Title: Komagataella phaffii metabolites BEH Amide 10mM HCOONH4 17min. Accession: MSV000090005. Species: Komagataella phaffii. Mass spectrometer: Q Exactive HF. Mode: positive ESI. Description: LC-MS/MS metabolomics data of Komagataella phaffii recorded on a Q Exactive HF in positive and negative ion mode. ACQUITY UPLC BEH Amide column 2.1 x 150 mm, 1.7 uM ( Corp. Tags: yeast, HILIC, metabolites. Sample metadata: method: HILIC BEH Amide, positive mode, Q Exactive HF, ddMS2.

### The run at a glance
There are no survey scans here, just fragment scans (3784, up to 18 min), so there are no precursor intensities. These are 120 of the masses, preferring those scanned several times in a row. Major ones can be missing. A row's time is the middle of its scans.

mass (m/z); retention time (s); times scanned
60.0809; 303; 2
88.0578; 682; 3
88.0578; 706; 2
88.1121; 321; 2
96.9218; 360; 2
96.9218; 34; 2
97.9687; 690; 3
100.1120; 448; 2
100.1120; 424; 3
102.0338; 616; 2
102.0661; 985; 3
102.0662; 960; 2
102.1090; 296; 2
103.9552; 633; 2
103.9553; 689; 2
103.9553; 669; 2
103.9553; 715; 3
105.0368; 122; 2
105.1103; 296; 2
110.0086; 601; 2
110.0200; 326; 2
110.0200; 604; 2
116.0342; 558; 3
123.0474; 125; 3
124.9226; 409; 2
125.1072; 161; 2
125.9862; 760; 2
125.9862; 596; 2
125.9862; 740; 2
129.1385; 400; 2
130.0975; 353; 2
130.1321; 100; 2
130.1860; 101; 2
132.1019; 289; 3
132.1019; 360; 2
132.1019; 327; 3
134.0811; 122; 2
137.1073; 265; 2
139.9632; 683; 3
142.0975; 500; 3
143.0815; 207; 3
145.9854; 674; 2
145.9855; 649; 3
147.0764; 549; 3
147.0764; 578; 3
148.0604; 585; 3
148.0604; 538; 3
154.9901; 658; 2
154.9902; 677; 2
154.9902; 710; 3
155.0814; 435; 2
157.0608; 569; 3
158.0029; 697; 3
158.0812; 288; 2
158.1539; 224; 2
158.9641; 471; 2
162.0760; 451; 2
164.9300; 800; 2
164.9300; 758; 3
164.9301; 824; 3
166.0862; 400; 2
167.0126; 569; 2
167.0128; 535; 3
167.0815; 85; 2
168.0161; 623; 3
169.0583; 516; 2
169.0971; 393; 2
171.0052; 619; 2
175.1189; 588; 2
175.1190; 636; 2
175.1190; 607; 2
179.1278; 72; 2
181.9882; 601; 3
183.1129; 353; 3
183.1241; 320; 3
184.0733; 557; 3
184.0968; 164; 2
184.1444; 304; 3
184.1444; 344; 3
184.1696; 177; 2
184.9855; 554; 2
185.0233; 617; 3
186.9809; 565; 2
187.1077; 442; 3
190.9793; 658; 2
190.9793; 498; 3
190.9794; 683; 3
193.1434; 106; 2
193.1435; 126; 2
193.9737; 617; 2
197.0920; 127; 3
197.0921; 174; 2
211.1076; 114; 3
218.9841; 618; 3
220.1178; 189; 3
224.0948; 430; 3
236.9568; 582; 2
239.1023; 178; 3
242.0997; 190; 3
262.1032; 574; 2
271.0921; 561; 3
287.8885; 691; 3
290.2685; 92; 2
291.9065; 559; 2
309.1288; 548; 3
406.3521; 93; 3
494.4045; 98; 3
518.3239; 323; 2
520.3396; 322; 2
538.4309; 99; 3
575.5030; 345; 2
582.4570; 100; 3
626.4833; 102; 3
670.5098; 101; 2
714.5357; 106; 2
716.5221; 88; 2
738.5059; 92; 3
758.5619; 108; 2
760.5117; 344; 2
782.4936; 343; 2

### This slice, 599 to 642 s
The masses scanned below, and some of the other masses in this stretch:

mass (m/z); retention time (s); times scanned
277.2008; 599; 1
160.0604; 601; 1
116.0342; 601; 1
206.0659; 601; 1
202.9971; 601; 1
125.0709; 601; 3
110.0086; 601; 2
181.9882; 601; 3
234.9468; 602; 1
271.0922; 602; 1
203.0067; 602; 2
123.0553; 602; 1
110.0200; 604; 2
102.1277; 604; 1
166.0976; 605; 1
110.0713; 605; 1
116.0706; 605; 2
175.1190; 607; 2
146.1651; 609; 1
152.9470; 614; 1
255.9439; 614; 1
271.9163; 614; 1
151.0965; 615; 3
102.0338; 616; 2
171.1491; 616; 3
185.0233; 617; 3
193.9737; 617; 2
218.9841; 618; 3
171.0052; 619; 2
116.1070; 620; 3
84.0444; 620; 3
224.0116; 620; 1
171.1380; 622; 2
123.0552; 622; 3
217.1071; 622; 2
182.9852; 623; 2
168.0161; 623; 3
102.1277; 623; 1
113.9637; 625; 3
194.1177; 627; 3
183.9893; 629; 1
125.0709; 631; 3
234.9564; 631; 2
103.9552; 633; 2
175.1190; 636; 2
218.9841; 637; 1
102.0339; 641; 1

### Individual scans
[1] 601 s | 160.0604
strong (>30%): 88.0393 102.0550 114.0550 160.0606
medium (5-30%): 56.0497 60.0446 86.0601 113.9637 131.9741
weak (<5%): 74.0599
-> Composition C6H10NO4+; not identified further. Confidence 0.99. Likely class: Carboxylic acids and derivatives.
Peak assignments:
m/z 56.0497 C3H6N+
m/z 60.0446 C2H6NO+
m/z 74.0599 C3H8NO+ (C3H2O3 lost)
m/z 86.0601 C4H8NO+ (C2H2O3 lost)
m/z 88.0393 C3H6NO2+ (C3H4O2 lost)
m/z 102.0550 C4H8NO2+ (C2H2O2 lost)
m/z 114.0550 C5H8NO2+ (CH2O2 lost)
m/z 160.0606 C6H10NO4+ precursor

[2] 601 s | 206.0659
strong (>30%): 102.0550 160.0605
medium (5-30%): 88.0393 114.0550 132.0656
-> C7H12NO6+; most likely C7H11NO6 as [M+H]+. No structure assigned. Confidence 0.97. Likely class: Carboxylic acids and derivatives.
Candidates for C7H11NO6 [M+H]+, with the chance of each:
2-[bis(carboxymethyl)amino]propanoic acid, CC(C(=O)O)N(CC(=O)O)CC(=O)O (21%)
N-(2-Carboxyethyl)iminodiacetic acid, O=C(O)CCN(CC(=O)O)CC(=O)O (10%)
something else (69%)
Peak assignments:
m/z 88.0393 C3H6NO2+
m/z 102.0550 C4H8NO2+
m/z 114.0550 C5H8NO2+ (C2H4O4 lost)
m/z 132.0656 C5H10NO3+ (C2H2O3 lost)
m/z 160.0605 C6H10NO4+ (CH2O2 lost)

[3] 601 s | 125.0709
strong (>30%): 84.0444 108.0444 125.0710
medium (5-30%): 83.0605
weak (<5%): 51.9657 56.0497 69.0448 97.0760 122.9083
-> Composition C6H9N2O+; not identified further. Confidence 1.00.
Peak assignments:
m/z 56.0497 C3H6N+ (C3H3NO lost)
m/z 69.0448 C3H5N2+ (C3H4O lost)
m/z 83.0605 C4H7N2+ (C2H2O lost)
m/z 84.0444 C4H6NO+ (C2H3N lost)
m/z 97.0760 C5H9N2+ (CO lost)
m/z 108.0444 C6H6NO+ (NH3 lost)
m/z 125.0710 C6H9N2O+ precursor

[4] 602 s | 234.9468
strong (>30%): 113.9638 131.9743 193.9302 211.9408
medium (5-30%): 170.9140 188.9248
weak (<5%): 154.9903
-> Likely inorganic or metal-containing ion. Confidence 0.80.

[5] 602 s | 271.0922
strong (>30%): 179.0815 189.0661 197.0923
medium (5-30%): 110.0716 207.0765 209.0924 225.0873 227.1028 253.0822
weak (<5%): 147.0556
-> C11H15N2O6+; most likely C11H14N2O6 as [M+H]+. No structure assigned. Confidence 0.88.
Peak assignments:
m/z 147.0556 C8H7N2O+
m/z 179.0815 C9H11N2O2+ (C2H4O4 lost)
m/z 189.0661 C10H9N2O2+
m/z 197.0923 C9H13N2O3+ (C2H2O3 lost)
m/z 207.0765 C10H11N2O3+ (CH2O2 + H2O lost)
m/z 209.0924 C10H13N2O3+ (CH2O3 lost)
m/z 225.0873 C10H13N2O4+ (CH2O2 lost)
m/z 227.1028 C10H15N2O4+ (CO2 lost)
m/z 253.0822 C11H13N2O5+ (H2O lost)

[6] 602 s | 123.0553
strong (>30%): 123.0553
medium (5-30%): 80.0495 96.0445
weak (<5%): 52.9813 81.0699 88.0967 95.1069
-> [M+H]+ of C6H6N2O; best candidate, uncertain: Nicotinamide, NC(=O)c1cccnc1. Confidence 0.61.
Candidates for C6H6N2O [M+H]+, with the chance of each:
Nicotinamide, NC(=O)c1cccnc1 (61%)
Isonicotinamide, NC(=O)c1ccncc1 (33%)
something else (6%)
Peak assignments:
m/z 80.0495 C5H6N+ (HNCO lost)
m/z 96.0445 C5H6NO+ (HCN lost)
m/z 123.0553 C6H7N2O+ precursor

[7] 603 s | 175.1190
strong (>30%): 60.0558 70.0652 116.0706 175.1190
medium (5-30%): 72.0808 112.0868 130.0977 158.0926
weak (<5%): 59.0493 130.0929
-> [M+H]+, C6H14N4O2, N=C(N)NCCCC(N)C(=O)O, Arginine [level 2] No standard was run, so an isomer is possible.
Peak assignments:
m/z 70.0652 C4H8N+
m/z 72.0808 C4H10N+
m/z 112.0868 C5H10N3+ (CH5NO2 lost)
m/z 116.0706 C5H10NO2+ from *CCCC(N)C(=O)O
m/z 130.0977 C5H12N3O+ (CH3NO lost)
m/z 158.0926 C6H12N3O2+ (NH3 lost)
m/z 175.1190 C6H15N4O2+ precursor

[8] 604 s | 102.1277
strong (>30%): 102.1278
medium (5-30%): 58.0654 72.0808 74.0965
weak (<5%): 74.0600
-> C6H16N+; most likely C6H15N as [M+H]+. No structure assigned. Confidence 0.92. Likely class: Organonitrogen compounds.
Candidates for C6H15N [M+H]+, with the chance of each:
Triethylamine, CCN(CC)CC (45%)
something else (55%)
Peak assignments:
m/z 58.0654 C3H8N+ (C3H8 lost)
m/z 72.0808 C4H10N+ (C2H6 lost)
m/z 74.0965 C4H12N+ (C2H4 lost)
m/z 102.1278 C6H16N+ precursor

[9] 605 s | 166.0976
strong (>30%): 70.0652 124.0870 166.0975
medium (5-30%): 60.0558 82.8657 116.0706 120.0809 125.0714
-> Composition C8H12N3O+; not identified further. Confidence 0.95.
Peak assignments:
m/z 70.0652 C4H8N+ (C4H4N2O lost)
m/z 124.0870 C6H10N3+ (C2H2O lost)
m/z 125.0714 C6H9N2O+ (C2H3N lost)
m/z 166.0975 C8H12N3O+ precursor

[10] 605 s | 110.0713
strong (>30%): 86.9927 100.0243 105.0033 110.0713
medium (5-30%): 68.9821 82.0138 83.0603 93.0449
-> C5H8N3+; most likely C5H7N3 as [M+H]+. No structure assigned. Much of the strong signal is not assigned to this ion.

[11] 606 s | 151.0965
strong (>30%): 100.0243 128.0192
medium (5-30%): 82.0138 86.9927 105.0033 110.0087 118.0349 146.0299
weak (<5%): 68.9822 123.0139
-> Composition C6H15O4+; not identified further. Much of the strong signal is not assigned to this ion.

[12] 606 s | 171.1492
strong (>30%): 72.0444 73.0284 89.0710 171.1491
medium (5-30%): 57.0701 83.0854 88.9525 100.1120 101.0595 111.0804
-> C9H19N2O+; most likely C9H18N2O as [M+H]+. No structure assigned. Confidence 0.94.
Candidates for C9H18N2O [M+H]+, with the chance of each:
3-Cyclohexyl-1,1-dimethylurea, CN(C)C(=O)NC1CCCCC1 (35%)
something else (65%)
Peak assignments:
m/z 57.0701 C4H9+
m/z 72.0444 C3H6NO+ (C6H13N lost)
m/z 83.0854 C6H11+ (C3H8N2O lost)
m/z 89.0710 C3H9N2O+ (C6H10 lost)
m/z 100.1120 C6H14N+ (C3H5NO lost)
m/z 111.0804 C7H11O+ (C2H8N2 lost)
m/z 171.1491 C9H19N2O+ precursor

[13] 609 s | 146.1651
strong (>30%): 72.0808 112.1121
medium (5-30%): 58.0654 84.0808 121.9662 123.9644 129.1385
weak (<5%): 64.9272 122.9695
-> Neutral formula C7H19N3 ([M+H]+); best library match spermidine, SMILES NCCCCNCCCN.
Peak assignments:
m/z 58.0654 C3H8N+ (C4H12N2 lost)
m/z 72.0808 C4H10N+ from *CCCCN
m/z 129.1385 C7H17N2+ (NH3 lost)

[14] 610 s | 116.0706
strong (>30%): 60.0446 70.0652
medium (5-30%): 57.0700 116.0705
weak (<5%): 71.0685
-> Composition C5H10NO2+; not identified further. Confidence 1.00. Likely class: Carboxylic acids and derivatives. Possibly formed in the source.
Peak assignments:
m/z 57.0700 C4H9+ (CHNO2 lost)
m/z 60.0446 C2H6NO+ (C3H4O lost)
m/z 70.0652 C4H8N+ (CH2O2 lost)
m/z 116.0705 C5H10NO2+ precursor

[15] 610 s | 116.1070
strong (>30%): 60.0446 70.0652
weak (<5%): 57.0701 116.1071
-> Composition C6H14NO+; not identified further. Confidence 1.00.
Peak assignments:
m/z 57.0701 C4H9+ (C2H5NO lost)
m/z 60.0446 C2H6NO+ (C4H8 lost)
m/z 70.0652 C4H8N+ (C2H6O lost)
m/z 116.1071 C6H14NO+ precursor

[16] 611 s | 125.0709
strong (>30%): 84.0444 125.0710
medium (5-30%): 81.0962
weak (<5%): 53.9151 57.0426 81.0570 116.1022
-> Composition C6H9N2O+; not identified further. Confidence 0.96.
Peak assignments:
m/z 84.0444 C4H6NO+ (C2H3N lost)
m/z 125.0710 C6H9N2O+ precursor

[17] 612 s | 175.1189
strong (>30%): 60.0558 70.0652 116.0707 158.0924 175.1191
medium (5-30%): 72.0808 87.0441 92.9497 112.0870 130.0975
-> C6H14N4O2, seen as [M+H]+. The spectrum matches Arginine, N=C(N)NCCCC(N)C(=O)O (MSI level 2). Isomers are not excluded. Belongs to Carboxylic acids and derivatives.
Peak assignments:
m/z 70.0652 C4H8N+
m/z 72.0808 C4H10N+
m/z 112.0870 C5H10N3+ (CH5NO2 lost)
m/z 116.0707 C5H10NO2+ from *CCCC(N)C(=O)O
m/z 130.0975 C5H12N3O+ (CH3NO lost)
m/z 158.0924 C6H12N3O2+ (NH3 lost)
m/z 175.1191 C6H15N4O2+ precursor

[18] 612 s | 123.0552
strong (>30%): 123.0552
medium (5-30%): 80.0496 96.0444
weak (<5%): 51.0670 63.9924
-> C6H7N2O+; most likely C6H6N2O as [M+H]+. No structure assigned. Confidence 0.98.
Peak assignments:
m/z 80.0496 C5H6N+ (HNCO lost)
m/z 96.0444 C5H6NO+ (HCN lost)
m/z 123.0552 C6H7N2O+ precursor

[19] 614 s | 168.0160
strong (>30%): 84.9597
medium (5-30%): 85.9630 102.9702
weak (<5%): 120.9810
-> Likely inorganic or metal-containing ion. Confidence 0.80.

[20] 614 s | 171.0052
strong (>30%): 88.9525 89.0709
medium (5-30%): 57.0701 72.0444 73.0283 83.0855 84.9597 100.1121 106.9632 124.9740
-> Fragments with one fitting formula: 73.0283 C3H5O2+.

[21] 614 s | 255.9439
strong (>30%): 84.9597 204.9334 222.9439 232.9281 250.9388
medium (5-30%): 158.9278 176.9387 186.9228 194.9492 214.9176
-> Likely inorganic or metal-containing ion. Confidence 0.80.

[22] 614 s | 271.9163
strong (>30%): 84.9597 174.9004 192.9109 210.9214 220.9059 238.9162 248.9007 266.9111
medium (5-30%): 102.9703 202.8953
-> Likely inorganic or metal-containing ion. Confidence 0.80.

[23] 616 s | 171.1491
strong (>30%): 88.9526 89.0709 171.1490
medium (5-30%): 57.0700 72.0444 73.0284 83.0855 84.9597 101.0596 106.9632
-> C9H19N2O+; most likely C9H18N2O as [M+H]+. No structure assigned.

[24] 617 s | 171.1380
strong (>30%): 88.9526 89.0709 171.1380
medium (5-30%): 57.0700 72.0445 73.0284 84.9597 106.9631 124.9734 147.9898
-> C10H19O2+; most likely C10H18O2 as [M+H]+. No structure assigned. Much of the strong signal is not assigned to this ion.

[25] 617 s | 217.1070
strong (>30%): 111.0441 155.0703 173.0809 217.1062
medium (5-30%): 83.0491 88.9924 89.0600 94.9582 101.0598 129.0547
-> [M+H]+ of C10H16O5; a weak lead is Lactone G (AA-DEG), O=C1CCCCC(=O)OCCOCCO1 or something close to it. Confidence 0.61.
Candidates for C10H16O5 [M+H]+, with the chance of each:
Lactone G (AA-DEG), O=C1CCCCC(=O)OCCOCCO1 (33%)
something else (67%)
Peak assignments:
m/z 83.0491 C5H7O+
m/z 89.0600 C4H9O2+
m/z 101.0598 C5H9O2+
m/z 111.0441 C6H7O2+
m/z 129.0547 C6H9O3+ (C4H8O2 lost)
m/z 155.0703 C8H11O3+ (C2H6O2 lost)
m/z 173.0809 C8H13O4+ (C2H4O lost)
m/z 217.1062 C10H17O5+ precursor

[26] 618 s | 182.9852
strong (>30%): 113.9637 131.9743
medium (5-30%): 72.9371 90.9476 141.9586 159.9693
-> Likely inorganic or metal-containing ion. Confidence 0.80.

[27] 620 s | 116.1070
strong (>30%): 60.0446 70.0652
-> Composition C6H14NO+; not identified further. Confidence 0.99.
Peak assignments:
m/z 60.0446 C2H6NO+ (C4H8 lost)
m/z 70.0652 C4H8N+ (C2H6O lost)

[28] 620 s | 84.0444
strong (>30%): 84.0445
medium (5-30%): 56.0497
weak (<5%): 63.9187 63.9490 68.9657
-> C4H6NO+; most likely C4H5NO as [M+H]+. No structure assigned. Confidence 0.90.
Candidates for C4H5NO [M+H]+, with the chance of each:
3-methylideneazetidin-2-one, C=C1CNC1=O (7%)
allyl isocyanate, C=CCN=C=O (4%)
3-ethenylaziridin-2-one, C=CC1NC1=O (4%)
something else (85%)
Peak assignments:
m/z 56.0497 C3H6N+ (CO lost)
m/z 84.0445 C4H6NO+ precursor

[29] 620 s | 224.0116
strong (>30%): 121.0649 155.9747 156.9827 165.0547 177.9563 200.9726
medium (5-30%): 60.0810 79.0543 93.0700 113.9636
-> Not annotated.

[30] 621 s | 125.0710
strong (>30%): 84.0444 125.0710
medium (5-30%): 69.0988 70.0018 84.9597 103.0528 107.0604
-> Composition C6H9N2O+; not identified further. Confidence 1.00.
Peak assignments:
m/z 84.0444 C4H6NO+ (C2H3N lost)
m/z 107.0604 C6H7N2+ (H2O lost)
m/z 125.0710 C6H9N2O+ precursor

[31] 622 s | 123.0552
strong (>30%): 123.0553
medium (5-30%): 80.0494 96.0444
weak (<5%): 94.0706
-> C6H7N2O+; most likely C6H6N2O as [M+H]+. No structure assigned. Confidence 0.98.
Candidates for C6H6N2O [M+H]+, with the chance of each:
Nicotinamide, NC(=O)c1cccnc1 (48%)
Isonicotinamide, NC(=O)c1ccncc1 (22%)
2-(nitrosomethyl)pyridine, O=NCc1ccccn1 (3%)
something else (27%)
Peak assignments:
m/z 80.0494 C5H6N+ (HNCO lost)
m/z 96.0444 C5H6NO+ (HCN lost)
m/z 123.0553 C6H7N2O+ precursor

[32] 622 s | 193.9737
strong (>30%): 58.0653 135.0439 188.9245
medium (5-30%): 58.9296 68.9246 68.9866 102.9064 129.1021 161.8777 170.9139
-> Likely inorganic or metal-containing ion. Confidence 0.65.

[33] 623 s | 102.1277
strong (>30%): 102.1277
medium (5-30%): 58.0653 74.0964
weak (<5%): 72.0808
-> C6H16N+; most likely C6H15N as [M+H]+. No structure assigned. Confidence 0.92.
Candidates for C6H15N [M+H]+, with the chance of each:
Triethylamine, CCN(CC)CC (45%)
something else (55%)
Peak assignments:
m/z 58.0653 C3H8N+ (C3H8 lost)
m/z 72.0808 C4H10N+ (C2H6 lost)
m/z 74.0964 C4H12N+ (C2H4 lost)
m/z 102.1277 C6H16N+ precursor

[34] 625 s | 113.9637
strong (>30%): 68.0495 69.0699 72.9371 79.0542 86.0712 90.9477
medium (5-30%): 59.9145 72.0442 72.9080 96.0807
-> Probably not a sample metabolite as such: iron adduct ion, FeC2H4NO+. A better scan would help confirm this. Confidence 0.95.

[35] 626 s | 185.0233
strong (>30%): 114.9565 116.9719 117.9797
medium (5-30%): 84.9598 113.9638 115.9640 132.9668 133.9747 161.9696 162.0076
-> Likely inorganic or metal-containing ion. Confidence 0.80.

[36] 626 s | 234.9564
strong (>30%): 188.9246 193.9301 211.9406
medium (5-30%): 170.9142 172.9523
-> Likely inorganic or metal-containing ion. Confidence 0.80.

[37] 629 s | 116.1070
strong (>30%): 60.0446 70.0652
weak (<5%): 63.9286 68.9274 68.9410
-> Composition C6H14NO+; not identified further. Confidence 1.00.
Peak assignments:
m/z 60.0446 C2H6NO+ (C4H8 lost)
m/z 70.0652 C4H8N+ (C2H6O lost)

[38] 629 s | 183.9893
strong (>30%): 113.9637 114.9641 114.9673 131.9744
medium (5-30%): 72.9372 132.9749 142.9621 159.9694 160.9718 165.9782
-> Likely inorganic or metal-containing ion. Confidence 0.80.

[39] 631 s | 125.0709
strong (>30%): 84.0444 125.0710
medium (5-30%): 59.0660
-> Composition C6H9N2O+; not identified further. A better scan would help confirm this. Confidence 0.98.
Peak assignments:
m/z 84.0444 C4H6NO+ (C2H3N lost)
m/z 125.0710 C6H9N2O+ precursor

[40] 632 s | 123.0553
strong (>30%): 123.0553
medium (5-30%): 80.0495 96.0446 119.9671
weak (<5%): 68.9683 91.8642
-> [M+H]+ of C6H6N2O; a weak lead is Isonicotinamide, NC(=O)c1ccncc1 or something close to it. Confidence 0.52.
Peak assignments:
m/z 80.0495 C5H6N+ (HNCO lost)
m/z 96.0446 C5H6NO+ (HCN lost)
m/z 123.0553 C6H7N2O+ precursor

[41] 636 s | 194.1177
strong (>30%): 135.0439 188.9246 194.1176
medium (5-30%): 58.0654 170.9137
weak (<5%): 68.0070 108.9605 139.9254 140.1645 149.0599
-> [M]+ of C11H16NO2; best candidate, uncertain: (4-carboxyphenyl)methyl-trimethylazanium, C[N+](C)(C)Cc1ccc(C(=O)O)cc1. Confidence 0.67.
Candidates for C11H16NO2 [M]+, with the chance of each:
(4-carboxyphenyl)methyl-trimethylazanium, C[N+](C)(C)Cc1ccc(C(=O)O)cc1 (67%)
(3-carboxyphenyl)methyl-trimethylazanium, C[N+](C)(C)Cc1cccc(C(=O)O)c1 (3%)
something else (30%)
Peak assignments:
m/z 58.0654 C3H8N+
m/z 135.0439 C8H7O2+ (C3H9N lost)
m/z 149.0599 C9H9O2+ (C2H7N lost)
m/z 194.1176 C11H16NO2+ precursor

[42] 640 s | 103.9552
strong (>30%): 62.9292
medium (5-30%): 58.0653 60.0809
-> Not annotated.

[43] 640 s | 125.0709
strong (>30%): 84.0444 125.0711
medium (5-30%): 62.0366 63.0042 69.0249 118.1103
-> Composition C6H9N2O+; not identified further. Confidence 0.98.
Peak assignments:
m/z 84.0444 C4H6NO+ (C2H3N lost)
m/z 125.0711 C6H9N2O+ precursor

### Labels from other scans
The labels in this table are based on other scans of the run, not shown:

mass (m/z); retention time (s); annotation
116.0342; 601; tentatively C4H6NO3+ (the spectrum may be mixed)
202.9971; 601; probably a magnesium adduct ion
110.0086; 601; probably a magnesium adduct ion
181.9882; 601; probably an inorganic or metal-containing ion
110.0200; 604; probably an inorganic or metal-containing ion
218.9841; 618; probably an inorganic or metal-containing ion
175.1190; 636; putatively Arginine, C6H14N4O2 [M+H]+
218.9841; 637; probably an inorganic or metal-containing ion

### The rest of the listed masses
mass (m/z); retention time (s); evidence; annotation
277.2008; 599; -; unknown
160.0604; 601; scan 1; C6H10NO4+
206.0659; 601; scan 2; probably C7H11NO6 [M+H]+
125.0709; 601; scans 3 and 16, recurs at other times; C6H9N2O+ (perhaps background, or a peak's tail)
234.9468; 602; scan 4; probably an inorganic or metal-containing ion
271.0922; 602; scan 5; probably C11H14N2O6 [M+H]+
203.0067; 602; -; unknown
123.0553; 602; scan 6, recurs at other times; tentatively Nicotinamide, C6H6N2O [M+H]+ (perhaps background, or a peak's tail)
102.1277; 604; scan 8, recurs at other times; probably C6H15N [M+H]+ (perhaps background, or a peak's tail)
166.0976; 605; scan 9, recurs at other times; C8H12N3O+ (perhaps background, or a peak's tail)
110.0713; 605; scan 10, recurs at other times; probably C5H7N3 [M+H]+ (the spectrum may be mixed) (perhaps background, or a peak's tail)
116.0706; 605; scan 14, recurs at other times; C5H10NO2+ (perhaps background, or a peak's tail)
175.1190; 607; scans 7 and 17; putatively Arginine, C6H14N4O2 [M+H]+
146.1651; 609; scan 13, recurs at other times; putatively spermidine, C7H19N3 [M+H]+ (perhaps background, or a peak's tail)
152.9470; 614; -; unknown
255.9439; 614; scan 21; probably an inorganic or metal-containing ion
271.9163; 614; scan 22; probably an inorganic or metal-containing ion
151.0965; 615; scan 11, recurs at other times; probably C6H15O4+ (the spectrum may be mixed) (perhaps background, or a peak's tail)
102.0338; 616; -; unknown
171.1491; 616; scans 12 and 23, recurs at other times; probably C9H18N2O [M+H]+ (perhaps background, or a peak's tail)
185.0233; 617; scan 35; probably an inorganic or metal-containing ion
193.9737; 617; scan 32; probably an inorganic or metal-containing ion
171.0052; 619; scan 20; unknown
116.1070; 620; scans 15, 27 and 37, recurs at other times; C6H14NO+ (perhaps background, or a peak's tail)
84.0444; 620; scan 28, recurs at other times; probably C4H5NO [M+H]+ (perhaps background, or a peak's tail)
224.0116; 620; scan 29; unknown
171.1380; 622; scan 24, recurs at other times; probably C10H18O2 [M+H]+ (the spectrum may be mixed) (perhaps background, or a peak's tail)
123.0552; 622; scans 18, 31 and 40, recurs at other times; tentatively Isonicotinamide or an isomer, C6H6N2O [M+H]+ (perhaps background, or a peak's tail)
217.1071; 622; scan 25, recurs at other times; tentatively Lactone G (AA-DEG) or an isomer, C10H16O5 [M+H]+, usually a lab contaminant (perhaps background, or a peak's tail)
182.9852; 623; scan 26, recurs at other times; probably an inorganic or metal-containing ion (perhaps background, or a peak's tail)
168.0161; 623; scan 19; probably an inorganic or metal-containing ion
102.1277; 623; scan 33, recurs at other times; probably C6H15N [M+H]+ (perhaps background, or a peak's tail)
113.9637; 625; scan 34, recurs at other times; probably an iron adduct ion (perhaps background, or a peak's tail)
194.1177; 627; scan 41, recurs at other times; tentatively (4-carboxyphenyl)methyl-trimethylazanium, C11H16NO2 [M]+, usually a lab contaminant (perhaps background, or a peak's tail)
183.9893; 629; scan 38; probably an inorganic or metal-containing ion
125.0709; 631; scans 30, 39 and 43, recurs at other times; C6H9N2O+ (perhaps background, or a peak's tail)
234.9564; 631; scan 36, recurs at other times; probably an inorganic or metal-containing ion (perhaps background, or a peak's tail)
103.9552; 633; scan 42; unknown
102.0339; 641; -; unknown